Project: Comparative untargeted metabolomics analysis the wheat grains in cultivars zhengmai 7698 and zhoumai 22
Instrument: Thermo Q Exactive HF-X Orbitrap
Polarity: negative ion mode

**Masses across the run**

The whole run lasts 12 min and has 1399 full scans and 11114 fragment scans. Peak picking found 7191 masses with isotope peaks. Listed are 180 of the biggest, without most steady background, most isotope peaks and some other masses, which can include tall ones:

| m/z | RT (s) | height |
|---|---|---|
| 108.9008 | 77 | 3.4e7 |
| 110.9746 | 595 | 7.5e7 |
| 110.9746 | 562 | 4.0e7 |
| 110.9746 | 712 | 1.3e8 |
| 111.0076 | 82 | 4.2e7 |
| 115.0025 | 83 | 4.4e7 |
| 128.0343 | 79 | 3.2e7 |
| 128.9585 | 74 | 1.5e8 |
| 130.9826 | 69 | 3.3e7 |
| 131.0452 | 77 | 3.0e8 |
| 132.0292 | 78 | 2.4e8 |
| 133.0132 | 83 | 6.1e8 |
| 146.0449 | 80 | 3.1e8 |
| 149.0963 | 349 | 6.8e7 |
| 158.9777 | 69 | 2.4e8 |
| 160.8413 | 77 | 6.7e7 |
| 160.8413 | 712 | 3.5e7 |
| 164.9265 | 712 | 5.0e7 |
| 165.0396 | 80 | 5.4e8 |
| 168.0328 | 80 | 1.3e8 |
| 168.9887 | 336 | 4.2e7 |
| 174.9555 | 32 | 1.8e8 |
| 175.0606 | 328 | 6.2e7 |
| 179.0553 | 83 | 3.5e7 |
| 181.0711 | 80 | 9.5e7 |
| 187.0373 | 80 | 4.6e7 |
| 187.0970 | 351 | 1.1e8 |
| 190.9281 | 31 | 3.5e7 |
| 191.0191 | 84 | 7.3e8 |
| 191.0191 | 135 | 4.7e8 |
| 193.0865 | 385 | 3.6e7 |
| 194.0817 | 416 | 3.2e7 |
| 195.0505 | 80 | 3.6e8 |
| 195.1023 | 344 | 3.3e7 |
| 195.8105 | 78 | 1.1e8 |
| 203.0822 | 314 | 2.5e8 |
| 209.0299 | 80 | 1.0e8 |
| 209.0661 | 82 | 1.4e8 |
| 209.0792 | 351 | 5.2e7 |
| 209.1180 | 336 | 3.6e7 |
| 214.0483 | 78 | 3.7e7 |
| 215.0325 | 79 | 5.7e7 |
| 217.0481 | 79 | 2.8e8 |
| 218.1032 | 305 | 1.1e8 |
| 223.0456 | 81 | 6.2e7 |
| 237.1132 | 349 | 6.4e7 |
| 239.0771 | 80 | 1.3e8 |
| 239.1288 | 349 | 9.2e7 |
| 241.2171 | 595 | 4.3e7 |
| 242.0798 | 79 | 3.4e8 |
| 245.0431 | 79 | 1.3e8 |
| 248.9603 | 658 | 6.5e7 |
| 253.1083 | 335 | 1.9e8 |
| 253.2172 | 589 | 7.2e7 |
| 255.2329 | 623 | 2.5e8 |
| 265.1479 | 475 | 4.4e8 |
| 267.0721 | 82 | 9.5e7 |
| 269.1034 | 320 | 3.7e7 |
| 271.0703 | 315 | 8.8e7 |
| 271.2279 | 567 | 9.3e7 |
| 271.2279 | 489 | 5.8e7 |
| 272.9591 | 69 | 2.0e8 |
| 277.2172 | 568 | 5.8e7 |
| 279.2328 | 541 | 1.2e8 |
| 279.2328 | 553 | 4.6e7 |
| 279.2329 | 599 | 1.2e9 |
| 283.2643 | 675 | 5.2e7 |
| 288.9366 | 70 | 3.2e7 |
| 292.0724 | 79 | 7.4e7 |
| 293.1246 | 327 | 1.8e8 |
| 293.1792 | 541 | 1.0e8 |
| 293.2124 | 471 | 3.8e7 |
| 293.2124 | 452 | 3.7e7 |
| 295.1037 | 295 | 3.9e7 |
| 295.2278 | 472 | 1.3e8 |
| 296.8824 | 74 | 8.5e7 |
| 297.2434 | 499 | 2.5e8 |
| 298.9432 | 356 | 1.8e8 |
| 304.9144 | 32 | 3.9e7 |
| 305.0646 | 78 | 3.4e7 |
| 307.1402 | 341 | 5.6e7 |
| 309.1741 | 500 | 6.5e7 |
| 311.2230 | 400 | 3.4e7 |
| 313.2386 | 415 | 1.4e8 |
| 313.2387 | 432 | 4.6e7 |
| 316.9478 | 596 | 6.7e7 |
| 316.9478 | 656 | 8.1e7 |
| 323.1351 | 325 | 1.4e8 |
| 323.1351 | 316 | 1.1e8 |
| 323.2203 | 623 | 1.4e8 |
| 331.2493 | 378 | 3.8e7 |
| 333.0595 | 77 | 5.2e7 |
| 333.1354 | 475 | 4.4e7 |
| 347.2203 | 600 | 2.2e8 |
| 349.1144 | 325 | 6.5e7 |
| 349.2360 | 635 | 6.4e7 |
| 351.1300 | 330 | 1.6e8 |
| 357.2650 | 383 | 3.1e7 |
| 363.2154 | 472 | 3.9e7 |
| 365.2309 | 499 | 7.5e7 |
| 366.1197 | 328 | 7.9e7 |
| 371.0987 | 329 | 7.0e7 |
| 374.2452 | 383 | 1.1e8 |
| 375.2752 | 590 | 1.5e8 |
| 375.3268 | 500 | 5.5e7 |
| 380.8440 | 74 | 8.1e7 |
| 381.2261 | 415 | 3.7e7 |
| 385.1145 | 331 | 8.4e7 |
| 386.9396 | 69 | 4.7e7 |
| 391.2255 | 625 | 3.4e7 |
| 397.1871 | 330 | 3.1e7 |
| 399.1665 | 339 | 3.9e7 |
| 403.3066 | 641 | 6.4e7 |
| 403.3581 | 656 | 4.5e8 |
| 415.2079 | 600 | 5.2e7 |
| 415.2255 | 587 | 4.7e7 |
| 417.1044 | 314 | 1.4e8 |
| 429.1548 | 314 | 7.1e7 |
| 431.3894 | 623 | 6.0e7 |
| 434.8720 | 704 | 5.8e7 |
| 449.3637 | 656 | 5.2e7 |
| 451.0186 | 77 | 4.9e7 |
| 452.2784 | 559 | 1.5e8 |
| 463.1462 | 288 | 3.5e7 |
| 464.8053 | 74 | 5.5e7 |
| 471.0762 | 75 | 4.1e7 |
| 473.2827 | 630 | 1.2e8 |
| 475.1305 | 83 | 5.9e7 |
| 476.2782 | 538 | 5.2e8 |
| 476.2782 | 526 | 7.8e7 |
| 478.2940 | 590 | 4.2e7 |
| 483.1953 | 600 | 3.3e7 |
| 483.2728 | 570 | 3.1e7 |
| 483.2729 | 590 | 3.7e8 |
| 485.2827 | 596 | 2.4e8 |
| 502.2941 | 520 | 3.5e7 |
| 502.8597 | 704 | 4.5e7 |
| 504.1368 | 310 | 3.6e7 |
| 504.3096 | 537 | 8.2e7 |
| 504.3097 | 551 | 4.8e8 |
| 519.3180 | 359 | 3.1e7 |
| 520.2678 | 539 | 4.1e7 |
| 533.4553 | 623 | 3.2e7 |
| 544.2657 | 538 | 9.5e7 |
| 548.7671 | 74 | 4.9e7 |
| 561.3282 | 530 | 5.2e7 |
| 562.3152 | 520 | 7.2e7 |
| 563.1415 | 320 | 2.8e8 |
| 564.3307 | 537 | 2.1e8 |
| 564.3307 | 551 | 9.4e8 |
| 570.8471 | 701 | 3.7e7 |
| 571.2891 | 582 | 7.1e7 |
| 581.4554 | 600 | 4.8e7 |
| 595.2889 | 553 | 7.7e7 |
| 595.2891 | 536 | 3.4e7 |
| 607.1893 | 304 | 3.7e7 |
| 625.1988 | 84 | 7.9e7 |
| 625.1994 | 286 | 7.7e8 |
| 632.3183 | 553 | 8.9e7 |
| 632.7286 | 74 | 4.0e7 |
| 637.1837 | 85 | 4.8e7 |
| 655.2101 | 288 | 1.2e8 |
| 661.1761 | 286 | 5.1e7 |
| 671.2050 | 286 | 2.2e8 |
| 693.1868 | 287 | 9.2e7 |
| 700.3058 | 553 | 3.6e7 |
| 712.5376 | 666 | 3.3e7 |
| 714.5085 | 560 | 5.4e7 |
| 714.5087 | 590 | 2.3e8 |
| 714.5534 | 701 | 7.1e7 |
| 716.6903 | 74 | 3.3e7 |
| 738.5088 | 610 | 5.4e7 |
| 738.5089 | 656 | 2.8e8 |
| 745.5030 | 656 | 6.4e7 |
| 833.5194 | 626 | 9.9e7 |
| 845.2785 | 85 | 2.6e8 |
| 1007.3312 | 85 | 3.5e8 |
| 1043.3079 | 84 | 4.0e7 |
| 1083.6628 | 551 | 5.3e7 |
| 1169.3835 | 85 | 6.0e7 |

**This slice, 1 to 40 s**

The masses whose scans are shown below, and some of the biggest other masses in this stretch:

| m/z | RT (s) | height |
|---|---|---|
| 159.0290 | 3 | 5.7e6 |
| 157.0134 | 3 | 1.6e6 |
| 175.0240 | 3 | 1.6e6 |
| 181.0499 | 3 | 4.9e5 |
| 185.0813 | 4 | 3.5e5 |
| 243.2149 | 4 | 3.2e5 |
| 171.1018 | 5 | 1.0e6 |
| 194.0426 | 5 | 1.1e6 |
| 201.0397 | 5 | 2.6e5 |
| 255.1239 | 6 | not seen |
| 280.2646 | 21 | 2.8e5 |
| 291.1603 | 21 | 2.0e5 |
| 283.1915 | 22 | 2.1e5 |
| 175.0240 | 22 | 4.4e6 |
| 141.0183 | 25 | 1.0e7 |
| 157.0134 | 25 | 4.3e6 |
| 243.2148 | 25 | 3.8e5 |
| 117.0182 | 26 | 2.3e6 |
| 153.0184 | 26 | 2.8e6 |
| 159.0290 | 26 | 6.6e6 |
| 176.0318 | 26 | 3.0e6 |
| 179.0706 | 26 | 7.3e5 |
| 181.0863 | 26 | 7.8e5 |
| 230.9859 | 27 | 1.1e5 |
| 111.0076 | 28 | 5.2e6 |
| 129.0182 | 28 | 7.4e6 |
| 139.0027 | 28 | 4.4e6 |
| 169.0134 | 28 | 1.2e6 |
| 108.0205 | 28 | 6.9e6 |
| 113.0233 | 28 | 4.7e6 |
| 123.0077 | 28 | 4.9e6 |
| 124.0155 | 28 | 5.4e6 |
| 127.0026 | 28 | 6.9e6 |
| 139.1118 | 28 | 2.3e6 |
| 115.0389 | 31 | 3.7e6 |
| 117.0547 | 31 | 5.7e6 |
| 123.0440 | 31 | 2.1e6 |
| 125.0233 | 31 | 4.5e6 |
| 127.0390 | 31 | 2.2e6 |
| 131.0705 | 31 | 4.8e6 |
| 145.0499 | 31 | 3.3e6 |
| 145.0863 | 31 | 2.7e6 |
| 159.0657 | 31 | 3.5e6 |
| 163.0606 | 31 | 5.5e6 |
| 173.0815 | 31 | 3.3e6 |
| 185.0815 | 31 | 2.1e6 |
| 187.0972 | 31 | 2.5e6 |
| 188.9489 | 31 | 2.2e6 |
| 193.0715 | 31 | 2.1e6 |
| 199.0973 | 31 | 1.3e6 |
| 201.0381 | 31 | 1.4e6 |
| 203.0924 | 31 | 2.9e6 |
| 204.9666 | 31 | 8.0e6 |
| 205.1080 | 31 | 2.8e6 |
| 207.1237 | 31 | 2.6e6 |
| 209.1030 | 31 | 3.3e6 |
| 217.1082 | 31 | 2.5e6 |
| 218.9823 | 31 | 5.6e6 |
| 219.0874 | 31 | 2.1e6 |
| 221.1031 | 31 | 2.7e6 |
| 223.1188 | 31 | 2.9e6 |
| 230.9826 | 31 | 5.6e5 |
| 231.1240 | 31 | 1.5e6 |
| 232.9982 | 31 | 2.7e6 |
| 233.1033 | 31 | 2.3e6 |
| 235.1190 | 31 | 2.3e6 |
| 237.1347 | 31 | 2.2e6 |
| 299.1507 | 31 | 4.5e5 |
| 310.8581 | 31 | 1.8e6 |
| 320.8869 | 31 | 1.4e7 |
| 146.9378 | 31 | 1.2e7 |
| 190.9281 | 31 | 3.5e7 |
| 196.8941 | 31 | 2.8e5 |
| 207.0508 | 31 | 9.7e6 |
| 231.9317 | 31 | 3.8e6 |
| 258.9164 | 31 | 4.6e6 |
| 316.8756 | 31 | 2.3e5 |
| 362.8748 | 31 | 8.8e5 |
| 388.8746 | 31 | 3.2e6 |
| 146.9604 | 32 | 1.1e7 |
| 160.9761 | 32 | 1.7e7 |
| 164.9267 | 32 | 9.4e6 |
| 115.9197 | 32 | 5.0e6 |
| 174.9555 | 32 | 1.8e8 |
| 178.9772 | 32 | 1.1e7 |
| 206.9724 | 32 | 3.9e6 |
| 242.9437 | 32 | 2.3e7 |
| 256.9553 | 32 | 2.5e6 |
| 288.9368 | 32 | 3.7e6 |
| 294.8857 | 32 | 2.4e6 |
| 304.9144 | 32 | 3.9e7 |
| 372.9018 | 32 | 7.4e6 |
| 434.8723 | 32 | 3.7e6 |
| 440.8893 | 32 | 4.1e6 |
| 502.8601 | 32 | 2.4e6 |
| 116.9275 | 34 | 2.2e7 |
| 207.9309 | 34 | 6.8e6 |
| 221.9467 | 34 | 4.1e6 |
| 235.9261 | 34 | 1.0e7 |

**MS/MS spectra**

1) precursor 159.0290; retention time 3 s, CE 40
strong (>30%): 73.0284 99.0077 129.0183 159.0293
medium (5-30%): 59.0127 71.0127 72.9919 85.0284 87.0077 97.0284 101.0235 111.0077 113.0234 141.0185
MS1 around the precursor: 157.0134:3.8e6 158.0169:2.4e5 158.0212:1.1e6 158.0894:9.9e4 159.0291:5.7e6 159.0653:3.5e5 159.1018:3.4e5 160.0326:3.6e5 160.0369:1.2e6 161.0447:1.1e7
The ion is C6H7O5-. Estimated probability 0.92.
Assigned peaks:
  m/z 59.0127 C2H3O2- loss of C4H4O3
  m/z 71.0127 C3H3O2- loss of C3H4O3
  m/z 72.9919 C2HO3- loss of C4H6O2
  m/z 73.0284 C3H5O2- loss of C3H2O3
  m/z 85.0284 C4H5O2- loss of C2H2O3
  m/z 87.0077 C3H3O3- loss of C3H4O2
  m/z 97.0284 C5H5O2- loss of CH2O3
  m/z 99.0077 C4H3O3- loss of C2H4O2
  m/z 101.0235 C4H5O3- loss of C2H2O2
  m/z 111.0077 C5H3O3- loss of CH4O2
  m/z 113.0234 C5H5O3- loss of CH2O2
  m/z 129.0183 C5H5O4- loss of CH2O
  m/z 141.0185 C6H5O4- loss of H2O
  m/z 159.0293 precursor

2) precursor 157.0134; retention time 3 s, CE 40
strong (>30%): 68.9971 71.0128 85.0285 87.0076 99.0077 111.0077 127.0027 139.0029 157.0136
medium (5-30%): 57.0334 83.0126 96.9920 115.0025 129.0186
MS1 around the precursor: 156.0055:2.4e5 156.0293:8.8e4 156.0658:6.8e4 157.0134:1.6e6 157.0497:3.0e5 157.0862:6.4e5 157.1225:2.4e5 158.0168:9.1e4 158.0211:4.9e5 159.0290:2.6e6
The ion is C6H5O5-. Estimated probability 0.92.
Assigned peaks:
  m/z 57.0334 C3H5O- loss of C3O4
  m/z 68.9971 C3HO2- loss of C3H4O3
  m/z 71.0128 C3H3O2- loss of C3H2O3
  m/z 83.0126 C4H3O2- loss of C2H2O3
  m/z 85.0285 C4H5O2- loss of C2O3
  m/z 87.0076 C3H3O3- loss of C3H2O2
  m/z 96.9920 C4HO3- loss of C2H4O2
  m/z 99.0077 C4H3O3- loss of C2H2O2
  m/z 111.0077 C5H3O3- loss of CH2O2
  m/z 115.0025 C4H3O4- loss of C2H2O
  m/z 127.0027 C5H3O4- loss of CH2O
  m/z 129.0186 C5H5O4- loss of CO
  m/z 157.0136 precursor

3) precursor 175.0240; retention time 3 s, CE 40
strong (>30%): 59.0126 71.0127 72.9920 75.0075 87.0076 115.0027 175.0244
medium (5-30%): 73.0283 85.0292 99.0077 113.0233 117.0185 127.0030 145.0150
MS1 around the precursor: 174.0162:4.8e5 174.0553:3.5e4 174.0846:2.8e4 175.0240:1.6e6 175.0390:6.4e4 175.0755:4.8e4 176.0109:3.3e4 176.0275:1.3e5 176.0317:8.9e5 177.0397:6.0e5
The ion is C6H7O6-. Estimated probability 1.00. Likely class: Dihydrofurans.
Assigned peaks:
  m/z 59.0126 C2H3O2- loss of C4H4O4
  m/z 71.0127 C3H3O2- loss of C3H4O4
  m/z 72.9920 C2HO3- loss of C4H6O3
  m/z 73.0283 C3H5O2- loss of C3H2O4
  m/z 75.0075 C2H3O3- loss of C4H4O3
  m/z 85.0292 C4H5O2- loss of C2H2O4
  m/z 87.0076 C3H3O3- loss of C3H4O3
  m/z 99.0077 C4H3O3- loss of C2H4O3
  m/z 113.0233 C5H5O3- loss of CH2O3
  m/z 115.0027 C4H3O4- loss of C2H4O2
  m/z 117.0185 C4H5O4- loss of C2H2O2
  m/z 127.0030 C5H3O4- loss of CH4O2
  m/z 175.0244 precursor

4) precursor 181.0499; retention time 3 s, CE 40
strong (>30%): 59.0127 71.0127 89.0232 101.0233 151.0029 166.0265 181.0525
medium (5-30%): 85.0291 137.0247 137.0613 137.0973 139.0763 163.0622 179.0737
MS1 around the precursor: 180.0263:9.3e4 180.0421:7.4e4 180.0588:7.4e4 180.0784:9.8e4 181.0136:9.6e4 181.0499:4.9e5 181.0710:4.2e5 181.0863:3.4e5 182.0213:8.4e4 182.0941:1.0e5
Formula candidates: C9H9O4-, score 0.85. Under C9H9O4-: peaks explained: 101.0233 C4H5O3-, 89.0232 C3H5O3-, 85.0291 C4H5O2-, 71.0127 C3H3O2-, 59.0127 C2H3O2-. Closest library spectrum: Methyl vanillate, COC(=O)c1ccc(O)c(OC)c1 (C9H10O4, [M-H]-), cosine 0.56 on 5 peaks; too weak to name it. The spectrum may be mixed.

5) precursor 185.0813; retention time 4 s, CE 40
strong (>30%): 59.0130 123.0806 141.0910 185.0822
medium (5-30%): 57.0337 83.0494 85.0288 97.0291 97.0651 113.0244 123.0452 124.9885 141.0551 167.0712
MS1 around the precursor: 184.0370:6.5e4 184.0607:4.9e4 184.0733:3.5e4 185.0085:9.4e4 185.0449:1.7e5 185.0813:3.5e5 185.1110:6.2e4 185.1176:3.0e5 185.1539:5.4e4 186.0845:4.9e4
The ion is C9H13O4-. Estimated probability 0.92.
Assigned peaks:
  m/z 57.0337 C3H5O- loss of C6H8O3
  m/z 59.0130 C2H3O2- loss of C7H10O2
  m/z 83.0494 C5H7O- loss of C4H6O3
  m/z 85.0288 C4H5O2- loss of C5H8O2
  m/z 97.0291 C5H5O2- loss of C4H8O2
  m/z 97.0651 C6H9O- loss of C3H4O3
  m/z 113.0244 C5H5O3- loss of C4H8O
  m/z 123.0806 C8H11O- loss of CH2O3
  m/z 141.0551 C7H9O3- loss of C2H4O
  m/z 141.0910 C8H13O2- loss of CO2
  m/z 185.0822 precursor

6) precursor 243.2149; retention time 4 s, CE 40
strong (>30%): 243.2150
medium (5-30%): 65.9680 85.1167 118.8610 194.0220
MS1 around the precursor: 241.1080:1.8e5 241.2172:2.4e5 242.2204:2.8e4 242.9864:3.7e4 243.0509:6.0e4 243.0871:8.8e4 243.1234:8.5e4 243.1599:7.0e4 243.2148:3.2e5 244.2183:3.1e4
Best ion formula, uncertain: C15H29O2-. What was isolated is the M+2 isotope of that ion. The spectrum may be mixed.

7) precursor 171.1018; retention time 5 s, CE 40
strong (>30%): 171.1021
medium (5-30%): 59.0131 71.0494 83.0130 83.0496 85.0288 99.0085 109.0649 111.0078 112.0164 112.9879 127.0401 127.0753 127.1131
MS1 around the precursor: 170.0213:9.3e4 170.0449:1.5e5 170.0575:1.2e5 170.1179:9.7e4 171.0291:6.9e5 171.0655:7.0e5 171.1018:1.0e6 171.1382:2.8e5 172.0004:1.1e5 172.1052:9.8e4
Best ion formula, uncertain: C9H15O3-. Estimated probability 0.88. The spectrum may be mixed.
Assigned peaks:
  m/z 59.0131 C2H3O2- loss of C7H12O
  m/z 71.0494 C4H7O- loss of C5H8O2
  m/z 83.0130 C4H3O2- loss of C5H12O
  m/z 83.0496 C5H7O- loss of C4H8O2
  m/z 85.0288 C4H5O2- loss of C5H10O
  m/z 99.0085 C4H3O3- loss of C5H12
  m/z 109.0649 C7H9O- loss of C2H6O2
  m/z 127.0753 C7H11O2- loss of C2H4O
  m/z 171.1021 precursor

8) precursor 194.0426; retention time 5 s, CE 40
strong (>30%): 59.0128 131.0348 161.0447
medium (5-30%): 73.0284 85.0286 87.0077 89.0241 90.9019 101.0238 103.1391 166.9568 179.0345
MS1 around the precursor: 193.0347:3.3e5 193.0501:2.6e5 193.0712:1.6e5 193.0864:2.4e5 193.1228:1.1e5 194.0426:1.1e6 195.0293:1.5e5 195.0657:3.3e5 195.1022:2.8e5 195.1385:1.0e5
Not annotated.

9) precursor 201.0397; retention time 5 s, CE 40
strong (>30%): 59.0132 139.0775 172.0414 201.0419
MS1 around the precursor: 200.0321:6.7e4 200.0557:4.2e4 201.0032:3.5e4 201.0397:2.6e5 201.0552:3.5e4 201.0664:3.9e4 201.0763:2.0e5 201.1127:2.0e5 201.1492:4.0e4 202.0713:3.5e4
Best ion formula, uncertain: C8H9O6-. This ion alone may not settle the call. The spectrum may be mixed.

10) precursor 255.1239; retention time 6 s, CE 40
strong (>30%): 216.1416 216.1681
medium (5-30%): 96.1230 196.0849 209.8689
Best ion formula, uncertain: C13H19O5-. Much of the strong signal is not assigned to this ion.

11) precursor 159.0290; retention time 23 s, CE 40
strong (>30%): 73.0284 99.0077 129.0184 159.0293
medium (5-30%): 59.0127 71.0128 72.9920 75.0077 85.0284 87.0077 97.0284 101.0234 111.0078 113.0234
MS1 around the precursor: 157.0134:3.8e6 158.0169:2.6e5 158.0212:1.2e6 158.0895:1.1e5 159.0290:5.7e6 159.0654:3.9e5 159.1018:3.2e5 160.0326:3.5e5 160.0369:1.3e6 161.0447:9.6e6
The ion is C6H7O5-. Estimated probability 1.00.
Assigned peaks:
  m/z 59.0127 C2H3O2- loss of C4H4O3
  m/z 71.0128 C3H3O2- loss of C3H4O3
  m/z 72.9920 C2HO3- loss of C4H6O2
  m/z 73.0284 C3H5O2- loss of C3H2O3
  m/z 75.0077 C2H3O3- loss of C4H4O2
  m/z 85.0284 C4H5O2- loss of C2H2O3
  m/z 87.0077 C3H3O3- loss of C3H4O2
  m/z 97.0284 C5H5O2- loss of CH2O3
  m/z 99.0077 C4H3O3- loss of C2H4O2
  m/z 101.0234 C4H5O3- loss of C2H2O2
  m/z 111.0078 C5H3O3- loss of CH4O2
  m/z 113.0234 C5H5O3- loss of CH2O2
  m/z 129.0184 C5H5O4- loss of CH2O
  m/z 159.0293 precursor

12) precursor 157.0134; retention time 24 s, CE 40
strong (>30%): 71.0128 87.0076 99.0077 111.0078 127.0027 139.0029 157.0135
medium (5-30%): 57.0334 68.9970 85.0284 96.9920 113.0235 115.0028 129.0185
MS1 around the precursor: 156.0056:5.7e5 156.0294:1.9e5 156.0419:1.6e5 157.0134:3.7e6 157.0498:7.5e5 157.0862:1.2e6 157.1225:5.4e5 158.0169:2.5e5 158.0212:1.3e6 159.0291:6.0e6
The ion is C6H5O5-. Estimated probability 0.92.
Assigned peaks:
  m/z 57.0334 C3H5O- loss of C3O4
  m/z 68.9970 C3HO2- loss of C3H4O3
  m/z 71.0128 C3H3O2- loss of C3H2O3
  m/z 85.0284 C4H5O2- loss of C2O3
  m/z 87.0076 C3H3O3- loss of C3H2O2
  m/z 96.9920 C4HO3- loss of C2H4O2
  m/z 99.0077 C4H3O3- loss of C2H2O2
  m/z 111.0078 C5H3O3- loss of CH2O2
  m/z 113.0235 C5H5O3- loss of CO2
  m/z 115.0028 C4H3O4- loss of C2H2O
  m/z 127.0027 C5H3O4- loss of CH2O
  m/z 129.0185 C5H5O4- loss of CO
  m/z 157.0135 precursor

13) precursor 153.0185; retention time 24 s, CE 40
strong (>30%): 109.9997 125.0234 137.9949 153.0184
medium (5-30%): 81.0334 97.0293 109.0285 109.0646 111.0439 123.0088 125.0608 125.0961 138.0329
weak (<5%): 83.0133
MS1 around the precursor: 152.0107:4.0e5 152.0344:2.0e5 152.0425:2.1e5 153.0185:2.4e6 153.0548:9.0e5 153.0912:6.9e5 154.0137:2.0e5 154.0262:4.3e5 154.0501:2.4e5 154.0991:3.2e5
C7H5O4-; most likely C7H6O4 as [M-H]-. No structure assigned. Estimated probability 0.86.
Assigned peaks:
  m/z 81.0334 C5H5O- loss of C2O3
  m/z 83.0133 C4H3O2- loss of C3H2O2
  m/z 97.0293 C5H5O2- loss of C2O2
  m/z 109.0285 C6H5O2- loss of CO2
  m/z 125.0234 C6H5O3- loss of CO
  m/z 153.0184 precursor

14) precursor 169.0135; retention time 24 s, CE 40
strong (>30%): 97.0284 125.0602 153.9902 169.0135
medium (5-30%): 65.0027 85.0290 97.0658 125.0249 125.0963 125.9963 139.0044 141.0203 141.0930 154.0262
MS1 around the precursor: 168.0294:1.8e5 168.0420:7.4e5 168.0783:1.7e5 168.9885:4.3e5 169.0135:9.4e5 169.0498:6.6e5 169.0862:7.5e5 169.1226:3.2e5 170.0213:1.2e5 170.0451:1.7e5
The ion is C7H5O5-. The spectrum may be mixed.

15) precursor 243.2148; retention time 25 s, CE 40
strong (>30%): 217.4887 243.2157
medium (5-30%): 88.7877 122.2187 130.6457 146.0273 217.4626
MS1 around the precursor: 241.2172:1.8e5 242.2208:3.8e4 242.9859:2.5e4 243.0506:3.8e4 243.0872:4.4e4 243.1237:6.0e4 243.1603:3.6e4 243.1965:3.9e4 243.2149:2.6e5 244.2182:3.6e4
Best ion formula, uncertain: C15H29O2-. What was isolated is the M+2 isotope of that ion.

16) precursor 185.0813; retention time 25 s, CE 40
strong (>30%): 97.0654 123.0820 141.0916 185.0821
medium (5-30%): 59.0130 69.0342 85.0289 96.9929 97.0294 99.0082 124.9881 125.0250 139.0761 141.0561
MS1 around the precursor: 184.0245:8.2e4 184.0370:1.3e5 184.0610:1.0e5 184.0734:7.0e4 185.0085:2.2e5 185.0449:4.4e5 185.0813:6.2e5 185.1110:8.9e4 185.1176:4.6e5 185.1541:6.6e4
Best ion formula, uncertain: C9H13O4-. Estimated probability 0.81. The spectrum may be mixed.
Assigned peaks:
  m/z 59.0130 C2H3O2- loss of C7H10O2
  m/z 69.0342 C4H5O- loss of C5H8O3
  m/z 85.0289 C4H5O2- loss of C5H8O2
  m/z 96.9929 C4HO3- loss of C5H12O
  m/z 97.0294 C5H5O2- loss of C4H8O2
  m/z 97.0654 C6H9O- loss of C3H4O3
  m/z 99.0082 C4H3O3- loss of C5H10O
  m/z 139.0761 C8H11O2- loss of CH2O2
  m/z 141.0916 C8H13O2- loss of CO2
  m/z 185.0821 precursor

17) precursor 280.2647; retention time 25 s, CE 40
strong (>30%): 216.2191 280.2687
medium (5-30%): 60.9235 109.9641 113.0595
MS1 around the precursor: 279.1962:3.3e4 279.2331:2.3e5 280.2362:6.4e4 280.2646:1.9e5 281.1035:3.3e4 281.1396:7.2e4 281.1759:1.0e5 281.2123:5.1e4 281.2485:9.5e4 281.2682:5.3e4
Best ion formula, uncertain: C18H34NO-. Much of the strong signal is not assigned to this ion.

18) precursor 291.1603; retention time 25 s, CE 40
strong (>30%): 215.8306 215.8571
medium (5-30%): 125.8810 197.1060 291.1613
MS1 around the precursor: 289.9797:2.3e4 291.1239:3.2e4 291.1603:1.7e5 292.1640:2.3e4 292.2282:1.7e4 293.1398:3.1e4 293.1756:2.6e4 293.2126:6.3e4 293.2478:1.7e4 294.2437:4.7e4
Best ion formula, uncertain: C17H23O4-. Much of the strong signal is not assigned to this ion.

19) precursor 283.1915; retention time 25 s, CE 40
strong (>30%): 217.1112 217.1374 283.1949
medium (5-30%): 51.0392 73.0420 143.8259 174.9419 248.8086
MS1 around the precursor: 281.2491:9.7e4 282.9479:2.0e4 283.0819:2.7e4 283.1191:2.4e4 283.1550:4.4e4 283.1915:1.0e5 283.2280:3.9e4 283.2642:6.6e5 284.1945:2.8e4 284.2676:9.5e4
Best ion formula, uncertain: C16H27O4-. The spectrum may be mixed.

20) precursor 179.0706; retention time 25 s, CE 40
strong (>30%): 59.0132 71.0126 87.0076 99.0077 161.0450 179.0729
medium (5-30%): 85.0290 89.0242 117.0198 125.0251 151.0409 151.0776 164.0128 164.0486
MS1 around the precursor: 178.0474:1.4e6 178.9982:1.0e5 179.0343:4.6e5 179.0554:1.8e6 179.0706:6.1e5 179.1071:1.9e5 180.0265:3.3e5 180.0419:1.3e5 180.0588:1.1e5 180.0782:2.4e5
Not annotated. The spectrum may be mixed.

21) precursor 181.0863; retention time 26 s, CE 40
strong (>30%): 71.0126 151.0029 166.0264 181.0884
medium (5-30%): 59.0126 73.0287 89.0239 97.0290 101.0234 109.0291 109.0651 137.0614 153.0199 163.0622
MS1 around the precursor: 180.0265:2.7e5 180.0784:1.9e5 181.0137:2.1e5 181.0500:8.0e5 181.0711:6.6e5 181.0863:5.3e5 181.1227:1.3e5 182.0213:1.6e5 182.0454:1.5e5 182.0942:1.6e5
No annotation. The spectrum may be mixed.

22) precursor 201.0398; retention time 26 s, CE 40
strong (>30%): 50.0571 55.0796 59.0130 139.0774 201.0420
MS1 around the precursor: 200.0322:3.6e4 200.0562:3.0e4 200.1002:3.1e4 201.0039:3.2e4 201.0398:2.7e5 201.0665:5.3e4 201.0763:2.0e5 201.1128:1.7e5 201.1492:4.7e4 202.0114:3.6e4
Best ion formula, uncertain: C8H9O6-. This ion alone may not settle the call. The spectrum may be mixed.

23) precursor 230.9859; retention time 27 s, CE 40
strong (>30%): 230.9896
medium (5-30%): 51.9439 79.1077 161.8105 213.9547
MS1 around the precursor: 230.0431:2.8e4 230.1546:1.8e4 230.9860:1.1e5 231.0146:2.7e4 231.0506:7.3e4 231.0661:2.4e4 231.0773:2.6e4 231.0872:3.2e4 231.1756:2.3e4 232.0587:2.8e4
Likely inorganic or metal-containing ion. Estimated probability 0.65. The spectrum may be mixed.

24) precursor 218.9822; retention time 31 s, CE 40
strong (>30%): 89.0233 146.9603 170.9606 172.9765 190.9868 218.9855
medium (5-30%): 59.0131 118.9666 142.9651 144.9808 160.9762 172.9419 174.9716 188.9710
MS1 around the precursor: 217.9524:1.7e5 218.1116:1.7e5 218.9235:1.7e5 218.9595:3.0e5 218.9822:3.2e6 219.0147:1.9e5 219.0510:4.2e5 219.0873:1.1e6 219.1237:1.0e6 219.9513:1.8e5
Precursor loses CO to 190.9868. Formula candidates: C3H9O7P2-, score 0.56. Under C3H9O7P2-: fragment formulas: 190.9868 C2H9O6P2-, 188.9710 C2H7O6P2-, 172.9765 C2H7O5P2-, 170.9606 C2H5O5P2-, 160.9762 CH7O5P2-, 146.9603 H5O5P2-, 144.9808 CH7O4P2-, 142.9651 CH5O4P2-, 89.0233 C3H5O3-, 59.0131 C2H3O2-. The spectrum may be mixed.

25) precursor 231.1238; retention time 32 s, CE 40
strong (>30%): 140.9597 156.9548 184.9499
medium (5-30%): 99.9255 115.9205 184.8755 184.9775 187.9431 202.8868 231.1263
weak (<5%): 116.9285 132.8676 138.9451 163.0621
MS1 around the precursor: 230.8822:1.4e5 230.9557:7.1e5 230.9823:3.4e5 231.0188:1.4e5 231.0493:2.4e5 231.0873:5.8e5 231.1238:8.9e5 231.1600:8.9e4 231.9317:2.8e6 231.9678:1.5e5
Best ion formula, uncertain: C11H19O5-. This ion alone may not settle the call. Much of the strong signal is not assigned to this ion. The spectrum may be mixed.

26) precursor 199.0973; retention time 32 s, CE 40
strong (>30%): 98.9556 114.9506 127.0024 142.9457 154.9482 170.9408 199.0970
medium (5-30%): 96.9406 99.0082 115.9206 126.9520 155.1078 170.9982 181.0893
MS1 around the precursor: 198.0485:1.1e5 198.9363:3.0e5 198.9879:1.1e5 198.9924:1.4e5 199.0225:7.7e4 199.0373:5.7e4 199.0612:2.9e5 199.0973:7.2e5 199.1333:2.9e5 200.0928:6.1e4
Best ion formula, uncertain: C10H15O4-. Much of the strong signal is not assigned to this ion. The spectrum may be mixed.

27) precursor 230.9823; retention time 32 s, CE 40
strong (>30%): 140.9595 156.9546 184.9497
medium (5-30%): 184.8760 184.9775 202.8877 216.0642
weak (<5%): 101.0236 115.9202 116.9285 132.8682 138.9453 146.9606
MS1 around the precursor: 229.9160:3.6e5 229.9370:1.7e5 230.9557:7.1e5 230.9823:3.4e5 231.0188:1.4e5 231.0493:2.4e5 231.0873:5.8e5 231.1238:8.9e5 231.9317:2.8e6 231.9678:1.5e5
Likely inorganic or metal-containing ion. Estimated probability 0.65. The spectrum may be mixed.

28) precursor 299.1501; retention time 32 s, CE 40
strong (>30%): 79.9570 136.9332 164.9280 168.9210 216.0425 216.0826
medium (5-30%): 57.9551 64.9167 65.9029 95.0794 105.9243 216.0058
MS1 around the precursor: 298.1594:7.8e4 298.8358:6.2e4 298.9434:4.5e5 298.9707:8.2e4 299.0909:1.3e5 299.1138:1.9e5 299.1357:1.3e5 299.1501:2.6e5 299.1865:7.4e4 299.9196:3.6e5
Best ion formula, uncertain: C15H23O6-. This ion alone may not settle the call. The spectrum may be mixed.

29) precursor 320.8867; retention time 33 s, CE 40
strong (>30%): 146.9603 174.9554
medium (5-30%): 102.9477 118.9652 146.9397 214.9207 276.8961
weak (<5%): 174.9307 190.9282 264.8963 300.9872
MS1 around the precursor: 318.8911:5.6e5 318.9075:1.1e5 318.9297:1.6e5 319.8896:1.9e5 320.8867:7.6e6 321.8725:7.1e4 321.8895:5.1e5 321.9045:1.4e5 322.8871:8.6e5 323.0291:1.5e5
Likely inorganic or metal-containing ion. Estimated probability 0.80.

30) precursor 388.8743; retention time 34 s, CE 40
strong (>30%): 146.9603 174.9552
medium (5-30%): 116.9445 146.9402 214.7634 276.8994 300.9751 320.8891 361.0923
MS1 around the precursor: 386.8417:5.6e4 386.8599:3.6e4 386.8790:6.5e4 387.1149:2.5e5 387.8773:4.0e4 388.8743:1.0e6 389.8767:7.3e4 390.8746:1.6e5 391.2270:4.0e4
Likely inorganic or metal-containing ion. Estimated probability 0.80.

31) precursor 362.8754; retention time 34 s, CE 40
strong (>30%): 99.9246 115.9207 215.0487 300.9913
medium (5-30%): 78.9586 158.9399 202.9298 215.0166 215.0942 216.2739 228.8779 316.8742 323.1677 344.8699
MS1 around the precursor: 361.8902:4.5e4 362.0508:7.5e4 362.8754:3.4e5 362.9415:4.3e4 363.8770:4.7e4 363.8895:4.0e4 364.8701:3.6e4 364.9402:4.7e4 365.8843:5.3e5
Likely inorganic or metal-containing ion. Estimated probability 0.65.

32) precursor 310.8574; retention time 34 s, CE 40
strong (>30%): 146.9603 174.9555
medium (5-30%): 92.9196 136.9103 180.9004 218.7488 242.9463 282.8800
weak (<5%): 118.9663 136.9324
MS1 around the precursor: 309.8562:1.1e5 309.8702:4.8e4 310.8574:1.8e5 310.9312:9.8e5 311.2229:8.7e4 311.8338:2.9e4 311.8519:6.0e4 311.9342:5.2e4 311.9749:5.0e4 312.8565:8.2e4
Likely inorganic or metal-containing ion. Estimated probability 0.80. The spectrum may be mixed.

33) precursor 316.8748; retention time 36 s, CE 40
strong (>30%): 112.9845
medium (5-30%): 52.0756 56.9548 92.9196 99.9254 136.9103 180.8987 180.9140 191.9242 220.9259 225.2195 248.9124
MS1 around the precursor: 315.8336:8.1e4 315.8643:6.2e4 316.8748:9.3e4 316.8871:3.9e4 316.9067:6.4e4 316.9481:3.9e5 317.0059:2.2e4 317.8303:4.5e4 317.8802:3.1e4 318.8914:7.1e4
Likely inorganic or metal-containing ion. Estimated probability 0.80. The spectrum may be mixed.

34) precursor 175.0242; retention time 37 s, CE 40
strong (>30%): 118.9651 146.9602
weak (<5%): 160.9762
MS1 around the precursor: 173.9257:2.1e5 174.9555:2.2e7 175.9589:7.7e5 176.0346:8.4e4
Likely inorganic or metal-containing ion. Estimated probability 0.80. The spectrum may be mixed.

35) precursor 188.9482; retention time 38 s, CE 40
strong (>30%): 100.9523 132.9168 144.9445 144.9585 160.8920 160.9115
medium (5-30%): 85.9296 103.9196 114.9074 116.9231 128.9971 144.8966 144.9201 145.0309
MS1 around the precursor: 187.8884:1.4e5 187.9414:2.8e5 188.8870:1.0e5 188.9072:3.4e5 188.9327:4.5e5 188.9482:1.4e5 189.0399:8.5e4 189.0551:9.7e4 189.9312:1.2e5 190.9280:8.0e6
Likely inorganic or metal-containing ion. Estimated probability 0.80. The spectrum may be mixed.

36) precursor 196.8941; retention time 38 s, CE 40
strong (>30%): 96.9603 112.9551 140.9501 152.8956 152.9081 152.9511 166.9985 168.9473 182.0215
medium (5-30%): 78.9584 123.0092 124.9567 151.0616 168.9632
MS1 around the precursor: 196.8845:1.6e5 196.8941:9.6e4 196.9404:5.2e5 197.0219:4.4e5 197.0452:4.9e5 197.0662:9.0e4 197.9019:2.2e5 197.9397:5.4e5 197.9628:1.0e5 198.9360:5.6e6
Likely inorganic or metal-containing ion. Estimated probability 0.80. The spectrum may be mixed.

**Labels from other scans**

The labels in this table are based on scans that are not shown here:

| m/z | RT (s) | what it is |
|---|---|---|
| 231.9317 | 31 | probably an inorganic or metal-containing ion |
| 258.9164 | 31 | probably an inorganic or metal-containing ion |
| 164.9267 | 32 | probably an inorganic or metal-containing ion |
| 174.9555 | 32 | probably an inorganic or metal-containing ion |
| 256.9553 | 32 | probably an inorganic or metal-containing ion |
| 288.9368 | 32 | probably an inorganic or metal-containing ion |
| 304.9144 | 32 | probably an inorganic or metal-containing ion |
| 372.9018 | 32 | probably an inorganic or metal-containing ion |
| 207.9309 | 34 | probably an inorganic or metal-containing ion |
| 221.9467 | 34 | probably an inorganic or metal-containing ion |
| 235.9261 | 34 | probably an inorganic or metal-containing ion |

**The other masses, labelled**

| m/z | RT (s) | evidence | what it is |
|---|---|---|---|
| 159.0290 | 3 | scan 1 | C6H7O5- |
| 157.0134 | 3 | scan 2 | C6H5O5- |
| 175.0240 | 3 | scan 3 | C6H7O6- |
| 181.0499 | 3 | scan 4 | unassigned |
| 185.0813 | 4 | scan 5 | C9H13O4- |
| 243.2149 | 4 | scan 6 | perhaps an isotope peak of C15H29O2- |
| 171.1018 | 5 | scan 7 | tentatively C9H15O3- (the spectrum may be mixed) |
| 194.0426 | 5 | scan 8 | unassigned |
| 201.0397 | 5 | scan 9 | tentatively C8H9O6- (the spectrum may be mixed) |
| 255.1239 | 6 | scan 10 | tentatively C13H19O5- (the spectrum may be mixed) (not in the survey scan, so doubtful) |
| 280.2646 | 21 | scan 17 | tentatively C18H34NO- (the spectrum may be mixed) |
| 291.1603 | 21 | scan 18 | tentatively C17H23O4- (the spectrum may be mixed) |
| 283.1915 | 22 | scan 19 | tentatively C16H27O4- (the spectrum may be mixed) |
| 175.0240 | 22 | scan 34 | probably an inorganic or metal-containing ion |
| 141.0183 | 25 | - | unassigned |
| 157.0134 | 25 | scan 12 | C6H5O5- |
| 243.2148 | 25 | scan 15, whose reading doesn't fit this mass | unassigned |
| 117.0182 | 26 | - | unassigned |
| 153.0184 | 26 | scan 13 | probably C7H6O4 [M-H]- |
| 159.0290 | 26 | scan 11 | C6H7O5- |
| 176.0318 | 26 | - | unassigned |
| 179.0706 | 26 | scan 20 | unassigned |
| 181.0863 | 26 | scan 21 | unassigned |
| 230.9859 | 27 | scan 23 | probably an inorganic or metal-containing ion |
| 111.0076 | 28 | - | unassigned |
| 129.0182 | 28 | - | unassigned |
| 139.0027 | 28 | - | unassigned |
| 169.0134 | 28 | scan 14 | probably C7H5O5- (the spectrum may be mixed) |
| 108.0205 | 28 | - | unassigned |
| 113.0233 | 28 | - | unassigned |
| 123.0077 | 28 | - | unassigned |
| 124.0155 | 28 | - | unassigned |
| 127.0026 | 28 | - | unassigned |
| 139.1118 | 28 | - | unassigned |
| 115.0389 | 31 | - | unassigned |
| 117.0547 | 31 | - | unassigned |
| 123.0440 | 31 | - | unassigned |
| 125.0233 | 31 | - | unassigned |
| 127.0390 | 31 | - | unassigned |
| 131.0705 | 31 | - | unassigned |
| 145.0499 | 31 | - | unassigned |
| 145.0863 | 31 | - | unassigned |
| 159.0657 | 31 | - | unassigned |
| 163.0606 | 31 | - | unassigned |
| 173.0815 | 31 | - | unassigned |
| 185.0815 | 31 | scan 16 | tentatively C9H13O4- (the spectrum may be mixed) |
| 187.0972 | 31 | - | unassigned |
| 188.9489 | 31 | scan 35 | probably an inorganic or metal-containing ion |
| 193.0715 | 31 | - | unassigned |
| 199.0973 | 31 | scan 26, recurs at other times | tentatively C10H15O4- (the spectrum may be mixed) (perhaps background, or a peak's tail) |
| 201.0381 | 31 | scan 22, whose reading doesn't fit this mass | unassigned |
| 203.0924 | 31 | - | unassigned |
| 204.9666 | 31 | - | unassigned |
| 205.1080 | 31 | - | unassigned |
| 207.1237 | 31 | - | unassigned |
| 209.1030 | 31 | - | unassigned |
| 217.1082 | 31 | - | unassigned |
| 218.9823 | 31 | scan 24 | unassigned |
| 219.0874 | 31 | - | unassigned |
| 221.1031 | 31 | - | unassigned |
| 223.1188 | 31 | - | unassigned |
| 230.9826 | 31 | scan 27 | probably an inorganic or metal-containing ion |
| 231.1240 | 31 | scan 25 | tentatively C11H19O5- (the spectrum may be mixed) |
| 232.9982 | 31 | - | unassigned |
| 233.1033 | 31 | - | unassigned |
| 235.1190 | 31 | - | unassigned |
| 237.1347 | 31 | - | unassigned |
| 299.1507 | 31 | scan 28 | tentatively C15H23O6- (the spectrum may be mixed) |
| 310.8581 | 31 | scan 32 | probably an inorganic or metal-containing ion |
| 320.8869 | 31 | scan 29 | probably an inorganic or metal-containing ion |
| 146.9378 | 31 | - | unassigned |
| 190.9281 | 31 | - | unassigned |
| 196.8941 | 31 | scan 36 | probably an inorganic or metal-containing ion |
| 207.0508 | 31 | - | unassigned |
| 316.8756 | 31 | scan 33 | probably an inorganic or metal-containing ion |
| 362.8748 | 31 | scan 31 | probably an inorganic or metal-containing ion |
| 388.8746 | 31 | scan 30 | probably an inorganic or metal-containing ion |
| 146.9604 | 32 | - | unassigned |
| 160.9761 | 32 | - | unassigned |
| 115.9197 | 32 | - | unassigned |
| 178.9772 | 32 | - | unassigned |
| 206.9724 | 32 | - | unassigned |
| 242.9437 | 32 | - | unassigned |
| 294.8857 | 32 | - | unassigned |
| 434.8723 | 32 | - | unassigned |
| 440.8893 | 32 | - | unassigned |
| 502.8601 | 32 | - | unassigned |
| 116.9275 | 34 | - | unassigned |